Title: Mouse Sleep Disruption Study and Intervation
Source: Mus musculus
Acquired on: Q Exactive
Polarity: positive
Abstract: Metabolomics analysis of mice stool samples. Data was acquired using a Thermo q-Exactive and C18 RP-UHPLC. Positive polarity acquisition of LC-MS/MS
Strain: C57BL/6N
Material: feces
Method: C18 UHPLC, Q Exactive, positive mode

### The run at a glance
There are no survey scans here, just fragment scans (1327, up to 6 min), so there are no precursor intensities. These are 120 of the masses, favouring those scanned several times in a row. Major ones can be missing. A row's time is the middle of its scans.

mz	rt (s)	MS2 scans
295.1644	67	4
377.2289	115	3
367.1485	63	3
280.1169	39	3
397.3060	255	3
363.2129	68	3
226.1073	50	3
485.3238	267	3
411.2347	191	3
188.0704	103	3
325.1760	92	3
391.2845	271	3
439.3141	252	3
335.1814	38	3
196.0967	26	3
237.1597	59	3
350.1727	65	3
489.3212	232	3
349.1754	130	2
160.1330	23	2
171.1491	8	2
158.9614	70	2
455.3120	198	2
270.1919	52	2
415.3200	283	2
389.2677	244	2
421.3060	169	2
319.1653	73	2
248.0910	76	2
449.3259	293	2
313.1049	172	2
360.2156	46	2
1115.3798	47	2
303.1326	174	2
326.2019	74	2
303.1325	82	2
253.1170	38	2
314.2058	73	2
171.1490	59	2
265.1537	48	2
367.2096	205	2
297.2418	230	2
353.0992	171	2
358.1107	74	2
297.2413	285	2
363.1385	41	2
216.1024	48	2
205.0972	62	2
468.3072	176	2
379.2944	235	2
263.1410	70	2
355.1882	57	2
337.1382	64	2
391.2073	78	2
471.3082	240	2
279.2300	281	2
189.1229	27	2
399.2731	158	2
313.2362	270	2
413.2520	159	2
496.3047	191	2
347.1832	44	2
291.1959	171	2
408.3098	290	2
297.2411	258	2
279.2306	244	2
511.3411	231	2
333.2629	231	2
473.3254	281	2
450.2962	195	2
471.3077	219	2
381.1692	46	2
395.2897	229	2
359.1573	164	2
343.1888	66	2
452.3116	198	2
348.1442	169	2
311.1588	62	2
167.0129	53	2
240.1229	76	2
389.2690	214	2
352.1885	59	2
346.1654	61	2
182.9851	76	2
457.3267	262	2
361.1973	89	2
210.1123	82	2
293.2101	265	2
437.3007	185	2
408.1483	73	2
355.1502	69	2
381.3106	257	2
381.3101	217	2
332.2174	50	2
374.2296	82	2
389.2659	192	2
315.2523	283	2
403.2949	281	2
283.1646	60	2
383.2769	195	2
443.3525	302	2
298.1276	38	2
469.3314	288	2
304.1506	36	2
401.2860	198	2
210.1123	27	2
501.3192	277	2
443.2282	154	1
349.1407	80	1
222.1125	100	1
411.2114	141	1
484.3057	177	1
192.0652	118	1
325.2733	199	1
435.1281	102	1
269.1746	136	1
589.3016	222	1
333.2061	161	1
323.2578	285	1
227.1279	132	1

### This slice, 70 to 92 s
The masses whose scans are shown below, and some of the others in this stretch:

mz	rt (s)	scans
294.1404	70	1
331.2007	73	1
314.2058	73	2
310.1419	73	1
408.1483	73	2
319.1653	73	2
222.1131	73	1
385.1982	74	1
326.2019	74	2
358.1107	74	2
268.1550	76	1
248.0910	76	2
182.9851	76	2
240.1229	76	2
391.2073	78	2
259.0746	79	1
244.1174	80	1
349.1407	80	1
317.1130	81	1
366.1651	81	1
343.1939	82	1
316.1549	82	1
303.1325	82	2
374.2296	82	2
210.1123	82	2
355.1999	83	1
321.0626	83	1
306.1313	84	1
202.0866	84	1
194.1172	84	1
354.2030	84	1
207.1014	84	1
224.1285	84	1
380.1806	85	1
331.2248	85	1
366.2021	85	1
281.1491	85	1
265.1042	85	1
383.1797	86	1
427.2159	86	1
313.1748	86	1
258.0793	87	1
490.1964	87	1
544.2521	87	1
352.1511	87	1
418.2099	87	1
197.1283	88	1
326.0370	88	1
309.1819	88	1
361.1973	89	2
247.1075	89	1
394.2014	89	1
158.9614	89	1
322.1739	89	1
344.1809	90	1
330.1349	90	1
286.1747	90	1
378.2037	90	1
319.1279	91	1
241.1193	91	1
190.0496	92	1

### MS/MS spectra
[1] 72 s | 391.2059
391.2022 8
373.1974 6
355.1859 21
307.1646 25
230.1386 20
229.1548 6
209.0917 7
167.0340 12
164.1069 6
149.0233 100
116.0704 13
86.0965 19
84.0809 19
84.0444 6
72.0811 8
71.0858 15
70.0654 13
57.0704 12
Neutral losses: 2 H2O to 355.1859. By mass alone: 116.0704 C5H10NO2+, 86.0965 C5H12N+, 84.0809 C5H10N+, 84.0444 C4H6NO+, 72.0811 C4H10N+, 71.0858 C5H11+, 70.0654 C4H8N+, 57.0704 C4H9+. Commonly read as 86.0965 (leucine or isoleucine immonium), 84.0809 (lysine or pipecolate immonium), though other structures fit.

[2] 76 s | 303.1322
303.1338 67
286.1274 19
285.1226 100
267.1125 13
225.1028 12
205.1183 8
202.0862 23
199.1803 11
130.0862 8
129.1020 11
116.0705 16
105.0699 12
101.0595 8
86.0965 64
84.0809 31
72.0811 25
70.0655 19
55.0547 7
Best ion formula, uncertain: C16H19N2O4+. This spectrum alone may not be enough to confirm it.
Peaks: 55.0547 C4H7+; 70.0655 C4H8N+; 72.0811 C4H10N+; 84.0809 C5H10N+; 86.0965 C5H12N+; 101.0595 C5H9O2+; 105.0699 C8H9+; 116.0705 C5H10NO2+; 129.1020 C6H13N2O+; 202.0862 C12H12NO2+; 225.1028 C14H13N2O+ loss of C2H6O3; 267.1125 C16H15N2O2+ loss of 2 H2O; 285.1226 C16H17N2O3+ loss of H2O; 303.1338 precursor

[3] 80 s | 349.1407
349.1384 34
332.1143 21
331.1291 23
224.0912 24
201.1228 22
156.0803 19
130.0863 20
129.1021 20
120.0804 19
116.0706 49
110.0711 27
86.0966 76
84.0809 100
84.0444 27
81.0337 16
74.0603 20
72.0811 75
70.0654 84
Neutral losses: NH3 to 332.1143, H2O to 331.1291. By mass alone: 156.0803 C11H10N+, 120.0804 C8H10N+, 116.0706 C5H10NO2+, 86.0966 C5H12N+, 84.0809 C5H10N+, 84.0444 C4H6NO+, 74.0603 C3H8NO+, 72.0811 C4H10N+, 70.0654 C4H8N+. Commonly read as 120.0804 (phenylalanine immonium), 86.0966 (leucine or isoleucine immonium), 84.0809 (lysine or pipecolate immonium), though other structures fit. Candidate ion formulas, none certain: C17H21N2O6+ 0.42.

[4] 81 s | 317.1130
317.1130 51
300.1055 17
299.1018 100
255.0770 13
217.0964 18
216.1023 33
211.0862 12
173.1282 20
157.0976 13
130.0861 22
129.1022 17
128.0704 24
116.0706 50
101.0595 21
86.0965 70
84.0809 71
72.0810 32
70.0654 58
Best ion formula, uncertain: C16H17N2O5+. This spectrum alone may not be enough to confirm it.
Peaks: 70.0654 C4H8N+; 72.0810 C4H10N+; 84.0809 C5H10N+; 101.0595 C5H9O2+; 116.0706 C5H10NO2+; 128.0704 C6H10NO2+; 211.0862 C13H11N2O+; 216.1023 C13H14NO2+; 217.0964 C12H13N2O2+; 255.0770 C14H11N2O3+ loss of C2H6O2; 299.1018 C16H15N2O4+ loss of H2O; 317.1130 precursor

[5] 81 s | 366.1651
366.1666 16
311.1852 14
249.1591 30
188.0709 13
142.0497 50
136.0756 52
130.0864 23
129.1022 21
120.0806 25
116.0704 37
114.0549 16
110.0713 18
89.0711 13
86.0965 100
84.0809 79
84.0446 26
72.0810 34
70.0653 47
Best ion formula, uncertain: C17H24N3O6+.
Peaks: 70.0653 C4H8N+; 72.0810 C4H10N+; 84.0446 C4H6NO+; 84.0809 C5H10N+; 86.0965 C5H12N+; 89.0711 C3H9N2O+; 110.0713 C5H8N3+; 114.0549 C5H8NO2+; 116.0704 C5H10NO2+; 120.0806 C8H10N+; 129.1022 C6H13N2O+; 136.0756 C8H10NO+; 142.0497 C6H8NO3+; 188.0709 C11H10NO2+; 249.1591 C14H21N2O2+; 366.1666 precursor

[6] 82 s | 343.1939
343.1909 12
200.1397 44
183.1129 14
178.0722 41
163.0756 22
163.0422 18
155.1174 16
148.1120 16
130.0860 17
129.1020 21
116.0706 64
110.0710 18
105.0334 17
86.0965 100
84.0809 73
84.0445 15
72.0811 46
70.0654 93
C15H27N4O5+; most likely C15H26N4O5 as [M+H]+. No structure assigned. Likely class: Carboxylic acids and derivatives.
Peaks: 70.0654 C4H8N+; 72.0811 C4H10N+; 84.0445 C4H6NO+; 84.0809 C5H10N+; 86.0965 C5H12N+; 105.0334 C7H5O+; 110.0710 C5H8N3+; 116.0706 C5H10NO2+; 129.1020 C6H13N2O+; 148.1120 C10H14N+; 155.1174 C8H15N2O+; 163.0756 C10H11O2+; 178.0722 C6H12NO5+; 183.1129 C9H15N2O2+; 200.1397 C9H18N3O2+
Chance of each structure for C15H26N4O5 [M+H]+: Asn-Ile-Pro, CCC(C)C(NC(=O)C(N)CC(N)=O)C(=O)N1CCCC1C(=O)O: 0.14; Asn-Leu-Pro, CC(C)CC(NC(=O)C(N)CC(N)=O)C(=O)N1CCCC1C(=O)O: 0.03; something else: 0.83

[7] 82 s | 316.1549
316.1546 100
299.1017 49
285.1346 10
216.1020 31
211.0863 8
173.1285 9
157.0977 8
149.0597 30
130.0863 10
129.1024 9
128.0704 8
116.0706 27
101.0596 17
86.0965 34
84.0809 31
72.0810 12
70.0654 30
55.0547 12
By mass alone: 116.0706 C5H10NO2+, 86.0965 C5H12N+, 84.0809 C5H10N+, 72.0810 C4H10N+, 70.0654 C4H8N+, 55.0547 C4H7+. Commonly read as 86.0965 (leucine or isoleucine immonium), 84.0809 (lysine or pipecolate immonium), 70.0654 (proline immonium), though other structures fit.

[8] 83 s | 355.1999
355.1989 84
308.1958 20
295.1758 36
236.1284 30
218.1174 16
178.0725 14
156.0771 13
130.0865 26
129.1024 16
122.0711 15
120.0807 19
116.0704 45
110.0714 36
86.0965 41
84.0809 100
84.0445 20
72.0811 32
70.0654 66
By mass alone: 120.0807 C8H10N+, 116.0704 C5H10NO2+, 86.0965 C5H12N+, 84.0809 C5H10N+, 84.0445 C4H6NO+, 72.0811 C4H10N+, 70.0654 C4H8N+. Commonly read as 120.0807 (phenylalanine immonium), 86.0965 (leucine or isoleucine immonium), 84.0809 (lysine or pipecolate immonium), though other structures fit.

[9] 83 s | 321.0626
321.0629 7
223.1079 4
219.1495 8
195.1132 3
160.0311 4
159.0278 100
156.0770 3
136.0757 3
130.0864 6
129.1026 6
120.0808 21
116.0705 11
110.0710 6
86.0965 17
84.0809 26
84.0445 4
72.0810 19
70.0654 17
[M+Na]+ of C11H14N4O4S; a weak lead is 5'-Methylthioinosine, CSCC1OC(n2cnc3c(=O)[nH]cnc32)C(O)C1O or something close to it.
Peaks: 70.0654 C4H8N+; 72.0810 C4H10N+; 84.0809 C5H10N+; 86.0965 C5H12N+; 110.0710 C5H8N3+; 116.0705 C5H10NO2+; 120.0808 C8H10N+; 159.0278 C5H4N4NaO+; 321.0629 precursor
Chance of each structure for C11H14N4O4S [M+Na]+: 5'-Methylthioinosine, CSCC1OC(n2cnc3c(=O)[nH]cnc32)C(O)C1O: 0.24; CC1(n2cnc3c(=O)[nH]cnc32)OC(CO)C(O)C1S: 0.06; something else: 0.70

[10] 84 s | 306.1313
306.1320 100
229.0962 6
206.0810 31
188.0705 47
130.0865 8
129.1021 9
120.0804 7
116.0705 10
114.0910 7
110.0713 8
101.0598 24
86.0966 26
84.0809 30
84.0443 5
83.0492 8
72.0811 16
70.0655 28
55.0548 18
Best ion formula, uncertain: C14H21NNaO5+. Another ion of the same compound would help confirm this.
Peaks: 55.0548 C4H7+; 70.0655 C4H8N+; 72.0811 C4H10N+; 83.0492 C5H7O+; 84.0443 C4H6NO+; 84.0809 C5H10N+; 86.0966 C5H12N+; 101.0598 C5H9O2+; 114.0910 C6H12NO+; 116.0705 C5H10NO2+; 120.0804 C8H10N+; 188.0705 C11H10NO2+; 206.0810 C11H12NO3+; 306.1320 precursor

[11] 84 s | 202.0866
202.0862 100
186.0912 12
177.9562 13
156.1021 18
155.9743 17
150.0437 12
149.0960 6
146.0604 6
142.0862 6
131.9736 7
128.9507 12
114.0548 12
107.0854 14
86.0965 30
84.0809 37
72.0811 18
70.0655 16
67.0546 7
Candidate ion formulas, none certain: C12H12NO2+ 0.55. If C12H12NO2+: fragments: 146.0604 C9H8NO+, 114.0548 C5H8NO2+, 70.0655 C4H8N+, 67.0546 C5H7+.

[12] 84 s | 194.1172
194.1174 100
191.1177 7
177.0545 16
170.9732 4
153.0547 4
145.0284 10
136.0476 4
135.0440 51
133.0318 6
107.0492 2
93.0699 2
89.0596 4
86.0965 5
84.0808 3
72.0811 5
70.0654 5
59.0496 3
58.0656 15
Best ion formula, uncertain: C11H16NO2+.
Peaks: 58.0656 C3H8N+; 59.0496 C3H7O+; 70.0654 C4H8N+; 72.0811 C4H10N+; 84.0808 C5H10N+; 86.0965 C5H12N+; 93.0699 C7H9+; 107.0492 C7H7O+ loss of C4H9NO; 135.0440 C8H7O2+ loss of C3H9N; 194.1174 precursor
Chance of each structure for C11H16NO2 [M]+: (4-carboxyphenyl)methyl-trimethylazanium, C[N+](C)(C)Cc1ccc(C(=O)O)cc1: 0.16; something else: 0.84

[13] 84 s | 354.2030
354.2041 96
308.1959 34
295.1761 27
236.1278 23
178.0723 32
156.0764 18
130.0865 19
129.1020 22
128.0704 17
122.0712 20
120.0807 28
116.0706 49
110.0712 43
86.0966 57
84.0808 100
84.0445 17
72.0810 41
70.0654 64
Best ion formula, uncertain: C17H28N3O5+. This scan alone may not settle the call.
Peaks: 70.0654 C4H8N+; 72.0810 C4H10N+; 84.0445 C4H6NO+; 84.0808 C5H10N+; 86.0966 C5H12N+; 110.0712 C5H8N3+; 116.0706 C5H10NO2+; 120.0807 C8H10N+; 122.0712 C6H8N3+; 128.0704 C6H10NO2+; 129.1020 C6H13N2O+; 156.0764 C6H10N3O2+; 178.0723 C9H10N2O2+•; 236.1278 C13H18NO3+; 295.1761 C16H25NO4+•; 308.1959 C16H26N3O3+ loss of CH2O2; 354.2041 precursor

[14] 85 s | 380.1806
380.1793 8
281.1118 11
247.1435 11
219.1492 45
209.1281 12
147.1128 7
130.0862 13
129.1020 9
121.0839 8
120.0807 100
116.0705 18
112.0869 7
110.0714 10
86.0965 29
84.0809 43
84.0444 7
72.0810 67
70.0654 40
[M+H]+ of C18H25N3O6; a weak lead is Val-Phe-Asp, CC(C)C(N)C(=O)NC(Cc1ccccc1)C(=O)NC(CC(=O)O)C(=O)O or something close to it. Likely class: Polypeptides.
Peaks: 70.0654 C4H8N+; 72.0810 C4H10N+; 84.0444 C4H6NO+; 84.0809 C5H10N+; 86.0965 C5H12N+; 110.0714 C5H8N3+; 112.0869 C5H10N3+; 116.0705 C5H10NO2+; 120.0807 C8H10N+; 129.1020 C6H13N2O+; 147.1128 C6H15N2O2+; 209.1281 C11H17N2O2+; 219.1492 C13H19N2O+; 247.1435 C14H19N2O2+; 281.1118 C13H17N2O5+ loss of C5H9NO; 380.1793 precursor

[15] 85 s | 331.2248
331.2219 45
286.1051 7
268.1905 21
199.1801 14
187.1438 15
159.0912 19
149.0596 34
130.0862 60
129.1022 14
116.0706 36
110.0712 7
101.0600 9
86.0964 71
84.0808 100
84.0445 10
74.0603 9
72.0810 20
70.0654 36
C16H31N2O5+; most likely C16H30N2O5 as [M+H]+. No structure assigned.
Peaks: 70.0654 C4H8N+; 72.0810 C4H10N+; 74.0603 C3H8NO+; 84.0445 C4H6NO+; 84.0808 C5H10N+; 86.0964 C5H12N+; 101.0600 C5H9O2+; 116.0706 C5H10NO2+; 129.1022 C6H13N2O+; 149.0596 C9H9O2+; 159.0912 C10H11N2+; 187.1438 C9H19N2O2+; 199.1801 C11H23N2O+; 268.1905 C15H26NO3+ loss of CH5NO2; 331.2219 precursor

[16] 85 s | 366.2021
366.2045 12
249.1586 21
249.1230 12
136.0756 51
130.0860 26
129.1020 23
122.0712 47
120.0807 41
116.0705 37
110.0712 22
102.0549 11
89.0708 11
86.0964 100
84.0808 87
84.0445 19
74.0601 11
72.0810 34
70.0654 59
Best ion formula, uncertain: C18H28N3O5+.
Peaks: 70.0654 C4H8N+; 72.0810 C4H10N+; 74.0601 C3H8NO+; 84.0445 C4H6NO+; 84.0808 C5H10N+; 86.0964 C5H12N+; 89.0708 C3H9N2O+; 102.0549 C4H8NO2+; 110.0712 C5H8N3+; 116.0705 C5H10NO2+; 120.0807 C8H10N+; 122.0712 C6H8N3+; 129.1020 C6H13N2O+; 136.0756 C8H10NO+; 249.1230 C13H17N2O3+; 249.1586 C14H21N2O2+; 366.2045 precursor

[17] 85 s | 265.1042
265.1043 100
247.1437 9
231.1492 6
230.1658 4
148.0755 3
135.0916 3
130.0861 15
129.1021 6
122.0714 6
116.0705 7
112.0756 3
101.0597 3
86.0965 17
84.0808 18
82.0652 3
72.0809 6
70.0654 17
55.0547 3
By mass alone: 116.0705 C5H10NO2+, 86.0965 C5H12N+, 84.0808 C5H10N+, 82.0652 C5H8N+, 72.0809 C4H10N+, 70.0654 C4H8N+, 55.0547 C4H7+. Commonly read as 86.0965 (leucine or isoleucine immonium), 84.0808 (lysine or pipecolate immonium), 70.0654 (proline immonium), though other structures fit.

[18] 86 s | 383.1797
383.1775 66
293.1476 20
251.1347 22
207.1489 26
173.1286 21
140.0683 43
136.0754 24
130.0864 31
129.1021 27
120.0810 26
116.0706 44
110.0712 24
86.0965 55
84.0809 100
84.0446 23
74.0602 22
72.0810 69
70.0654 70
Neutral losses: C6H8O6 to 207.1489. By mass alone: 120.0810 C8H10N+, 116.0706 C5H10NO2+, 86.0965 C5H12N+, 84.0809 C5H10N+, 84.0446 C4H6NO+, 74.0602 C3H8NO+, 72.0810 C4H10N+, 70.0654 C4H8N+. Commonly read as 120.0810 (phenylalanine immonium), 86.0965 (leucine or isoleucine immonium), 84.0809 (lysine or pipecolate immonium), though other structures fit. Candidate ion formulas, none certain: C18H27N2O7+ 0.23.

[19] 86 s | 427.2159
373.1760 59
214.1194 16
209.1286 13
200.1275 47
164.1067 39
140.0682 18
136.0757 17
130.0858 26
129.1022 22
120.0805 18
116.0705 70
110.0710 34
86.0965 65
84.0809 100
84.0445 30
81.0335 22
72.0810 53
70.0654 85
Best ion formula, uncertain: C19H31N4O7+. Another ion of the same compound would help confirm this.
Peaks: 70.0654 C4H8N+; 72.0810 C4H10N+; 81.0335 C5H5O+; 84.0445 C4H6NO+; 84.0809 C5H10N+; 86.0965 C5H12N+; 110.0710 C5H8N3+; 116.0705 C5H10NO2+; 120.0805 C8H10N+; 129.1022 C6H13N2O+; 136.0757 C8H10NO+; 140.0682 C5H8N4O+•; 164.1067 C10H14NO+; 200.1275 C10H18NO3+; 209.1286 C11H17N2O2+; 214.1194 C9H16N3O3+

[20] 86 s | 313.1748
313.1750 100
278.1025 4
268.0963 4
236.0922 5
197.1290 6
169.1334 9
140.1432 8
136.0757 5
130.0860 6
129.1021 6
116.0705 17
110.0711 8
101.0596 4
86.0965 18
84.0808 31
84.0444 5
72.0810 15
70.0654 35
Best ion formula, uncertain: C15H25N2O5+.
Peaks: 70.0654 C4H8N+; 72.0810 C4H10N+; 84.0444 C4H6NO+; 84.0808 C5H10N+; 86.0965 C5H12N+; 101.0596 C5H9O2+; 116.0705 C5H10NO2+; 129.1021 C6H13N2O+; 136.0757 C8H10NO+; 140.1432 C9H18N+; 169.1334 C9H17N2O+; 197.1290 C10H17N2O2+; 236.0922 C12H14NO4+; 313.1750 precursor

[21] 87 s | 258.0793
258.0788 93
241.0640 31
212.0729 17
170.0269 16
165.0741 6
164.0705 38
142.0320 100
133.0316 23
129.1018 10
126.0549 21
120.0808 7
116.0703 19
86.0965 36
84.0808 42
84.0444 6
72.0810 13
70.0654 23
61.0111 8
C11H16NO4S+; most likely C11H15NO4S as [M+H]+. No structure assigned. Likely class: Carboxylic acids and derivatives.
Peaks: 61.0111 C2H5S+; 70.0654 C4H8N+; 72.0810 C4H10N+; 84.0444 C4H6NO+; 84.0808 C5H10N+; 86.0965 C5H12N+; 116.0703 C5H10NO2+; 120.0808 C8H10N+; 126.0549 C6H8NO2+; 133.0316 C5H9O2S+; 142.0320 C6H8NOS+; 164.0705 C9H10NO2+ loss of C2H6O2S; 170.0269 C7H8NO2S+ loss of C4H8O2; 212.0729 C10H14NO2S+ loss of CH2O2; 258.0788 precursor

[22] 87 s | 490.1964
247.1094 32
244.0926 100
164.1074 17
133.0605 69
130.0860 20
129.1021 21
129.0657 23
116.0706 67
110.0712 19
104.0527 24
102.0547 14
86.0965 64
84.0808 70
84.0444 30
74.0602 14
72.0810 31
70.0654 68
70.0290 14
By mass alone: 116.0706 C5H10NO2+, 102.0547 C4H8NO2+, 86.0965 C5H12N+, 84.0808 C5H10N+, 84.0444 C4H6NO+, 74.0602 C3H8NO+, 72.0810 C4H10N+, 70.0654 C4H8N+, 70.0290 C3H4NO+. Commonly read as 86.0965 (leucine or isoleucine immonium), 84.0808 (lysine or pipecolate immonium), 84.0444 (glutamate or glutamine fragment), though other structures fit.

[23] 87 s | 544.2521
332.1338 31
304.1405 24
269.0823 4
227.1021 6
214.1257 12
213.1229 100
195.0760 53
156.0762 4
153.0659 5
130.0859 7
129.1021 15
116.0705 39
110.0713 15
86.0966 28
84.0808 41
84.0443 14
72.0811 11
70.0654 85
Best ion formula, uncertain: C25H34N7O7+.
Peaks: 70.0654 C4H8N+; 72.0811 C4H10N+; 84.0443 C4H6NO+; 84.0808 C5H10N+; 86.0966 C5H12N+; 110.0713 C5H8N3+; 116.0705 C5H10NO2+; 129.1021 C6H13N2O+; 153.0659 C7H9N2O2+; 156.0762 C6H10N3O2+; 195.0760 C9H11N2O3+; 213.1229 C10H17N2O3+; 332.1338 C15H18N5O4+

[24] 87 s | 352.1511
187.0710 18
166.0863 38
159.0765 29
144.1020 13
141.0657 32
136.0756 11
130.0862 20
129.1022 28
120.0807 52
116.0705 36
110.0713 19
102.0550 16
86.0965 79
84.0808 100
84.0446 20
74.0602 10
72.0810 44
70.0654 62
[M+H]+ of C16H21N3O6; a weak lead is Ala-Asp-Phe, CC(N)C(=O)NC(CC(=O)O)C(=O)NC(Cc1ccccc1)C(=O)O or something close to it.
Peaks: 70.0654 C4H8N+; 72.0810 C4H10N+; 74.0602 C3H8NO+; 84.0446 C4H6NO+; 84.0808 C5H10N+; 86.0965 C5H12N+; 102.0550 C4H8NO2+; 110.0713 C5H8N3+; 116.0705 C5H10NO2+; 120.0807 C8H10N+; 129.1022 C6H13N2O+; 136.0756 C8H10NO+; 141.0657 C6H9N2O2+; 144.1020 C7H14NO2+; 159.0765 C6H11N2O3+; 166.0863 C9H12NO2+; 187.0710 C7H11N2O4+
Chance of each structure for C16H21N3O6 [M+H]+: Ala-Asp-Phe, CC(N)C(=O)NC(CC(=O)O)C(=O)NC(Cc1ccccc1)C(=O)O: 0.29; something else: 0.71

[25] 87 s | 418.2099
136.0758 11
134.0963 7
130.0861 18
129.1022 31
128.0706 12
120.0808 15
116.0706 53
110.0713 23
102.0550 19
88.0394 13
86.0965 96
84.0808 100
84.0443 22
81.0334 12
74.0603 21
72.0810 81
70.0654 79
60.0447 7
By mass alone: 134.0963 C9H12N+, 120.0808 C8H10N+, 116.0706 C5H10NO2+, 102.0550 C4H8NO2+, 88.0394 C3H6NO2+, 86.0965 C5H12N+, 84.0808 C5H10N+, 84.0443 C4H6NO+, 74.0603 C3H8NO+, 72.0810 C4H10N+, 70.0654 C4H8N+, 60.0447 C2H6NO+. Commonly read as 86.0965 (leucine or isoleucine immonium), 84.0808 (lysine or pipecolate immonium), 84.0443 (glutamate or glutamine fragment), though other structures fit.

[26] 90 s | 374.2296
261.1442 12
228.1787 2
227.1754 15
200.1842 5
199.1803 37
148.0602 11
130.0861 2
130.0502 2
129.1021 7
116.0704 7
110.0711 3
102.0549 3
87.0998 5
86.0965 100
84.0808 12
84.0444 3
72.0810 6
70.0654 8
[M+H]+ of C17H31N3O6; a weak lead is Ile-Ile-Glu, CCC(C)C(N)C(=O)NC(C(=O)NC(CCC(=O)O)C(=O)O)C(C)CC or something close to it.
Peaks: 70.0654 C4H8N+; 72.0810 C4H10N+; 84.0808 C5H10N+; 86.0965 C5H12N+; 116.0704 C5H10NO2+; 129.1021 C6H13N2O+; 148.0602 C5H10NO4+; 199.1803 C11H23N2O+; 227.1754 C12H23N2O2+; 261.1442 C11H21N2O5+
Chance of each structure for C17H31N3O6 [M+H]+: Ile-Ile-Glu, CCC(C)C(N)C(=O)NC(C(=O)NC(CCC(=O)O)C(=O)O)C(C)CC: 0.16; Leu-Leu-Glu, CC(C)CC(N)C(=O)NC(CC(C)C)C(=O)NC(CCC(=O)O)C(=O)O: 0.10; Ile-Leu-Glu, CCC(C)C(N)C(=O)NC(CC(C)C)C(=O)NC(CCC(=O)O)C(=O)O: 0.07; Leu-Ile-Glu, CCC(C)C(NC(=O)C(N)CC(C)C)C(=O)NC(CCC(=O)O)C(=O)O: 0.05; something else: 0.62

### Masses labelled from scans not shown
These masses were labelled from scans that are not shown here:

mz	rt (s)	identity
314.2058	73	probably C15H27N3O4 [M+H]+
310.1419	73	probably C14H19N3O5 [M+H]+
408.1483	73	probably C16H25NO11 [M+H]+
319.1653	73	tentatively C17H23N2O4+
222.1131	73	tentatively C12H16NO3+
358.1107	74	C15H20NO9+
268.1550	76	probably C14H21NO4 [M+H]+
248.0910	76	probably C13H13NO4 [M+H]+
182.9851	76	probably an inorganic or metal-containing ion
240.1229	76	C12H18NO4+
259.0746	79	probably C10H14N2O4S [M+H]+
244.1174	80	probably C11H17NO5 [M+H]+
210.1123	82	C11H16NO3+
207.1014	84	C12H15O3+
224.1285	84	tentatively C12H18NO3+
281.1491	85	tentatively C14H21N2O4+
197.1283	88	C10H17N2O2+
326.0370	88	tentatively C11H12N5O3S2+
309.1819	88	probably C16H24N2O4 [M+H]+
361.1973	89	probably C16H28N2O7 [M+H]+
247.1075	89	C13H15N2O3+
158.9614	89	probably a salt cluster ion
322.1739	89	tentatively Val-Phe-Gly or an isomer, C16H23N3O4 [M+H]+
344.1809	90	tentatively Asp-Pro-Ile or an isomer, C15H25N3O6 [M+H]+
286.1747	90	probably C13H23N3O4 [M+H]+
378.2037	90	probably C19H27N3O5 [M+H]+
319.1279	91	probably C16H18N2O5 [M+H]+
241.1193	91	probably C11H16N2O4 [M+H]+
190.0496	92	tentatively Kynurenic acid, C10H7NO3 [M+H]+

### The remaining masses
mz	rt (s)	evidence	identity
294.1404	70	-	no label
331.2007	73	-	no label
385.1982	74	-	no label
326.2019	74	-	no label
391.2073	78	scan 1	no label
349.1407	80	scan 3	no label
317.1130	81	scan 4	tentatively C16H17N2O5+
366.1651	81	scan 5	tentatively C17H24N3O6+
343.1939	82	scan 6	probably C15H26N4O5 [M+H]+
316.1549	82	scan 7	no label
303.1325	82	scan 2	tentatively C16H19N2O4+
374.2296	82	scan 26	tentatively Ile-Ile-Glu or an isomer, C17H31N3O6 [M+H]+
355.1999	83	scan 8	no label
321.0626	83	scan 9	tentatively 5'-Methylthioinosine or an isomer, C11H14N4O4S [M+Na]+
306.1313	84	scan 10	tentatively C14H21NNaO5+
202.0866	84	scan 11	no label
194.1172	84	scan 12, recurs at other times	tentatively C11H16NO2+ (perhaps background, or a peak's tail)
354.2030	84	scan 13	tentatively C17H28N3O5+
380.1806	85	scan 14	tentatively Val-Phe-Asp or an isomer, C18H25N3O6 [M+H]+
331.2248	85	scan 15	probably C16H30N2O5 [M+H]+
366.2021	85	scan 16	tentatively C18H28N3O5+
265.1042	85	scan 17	no label
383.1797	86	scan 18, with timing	probably [M+Na]+ of the molecule that gives 361.1973 (C16H28N2O7)
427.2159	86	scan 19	tentatively C19H31N4O7+
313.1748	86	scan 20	tentatively C15H25N2O5+
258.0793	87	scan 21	probably C11H15NO4S [M+H]+
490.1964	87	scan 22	no label
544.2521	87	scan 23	tentatively C25H34N7O7+
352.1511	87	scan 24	tentatively Ala-Asp-Phe or an isomer, C16H21N3O6 [M+H]+
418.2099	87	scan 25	no label
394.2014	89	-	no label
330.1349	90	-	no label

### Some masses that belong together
- At 89 s, 2 masses probably come from one molecule, C16H28N2O7: 361.1973 [M+H]+ and 383.1797 [M+Na]+.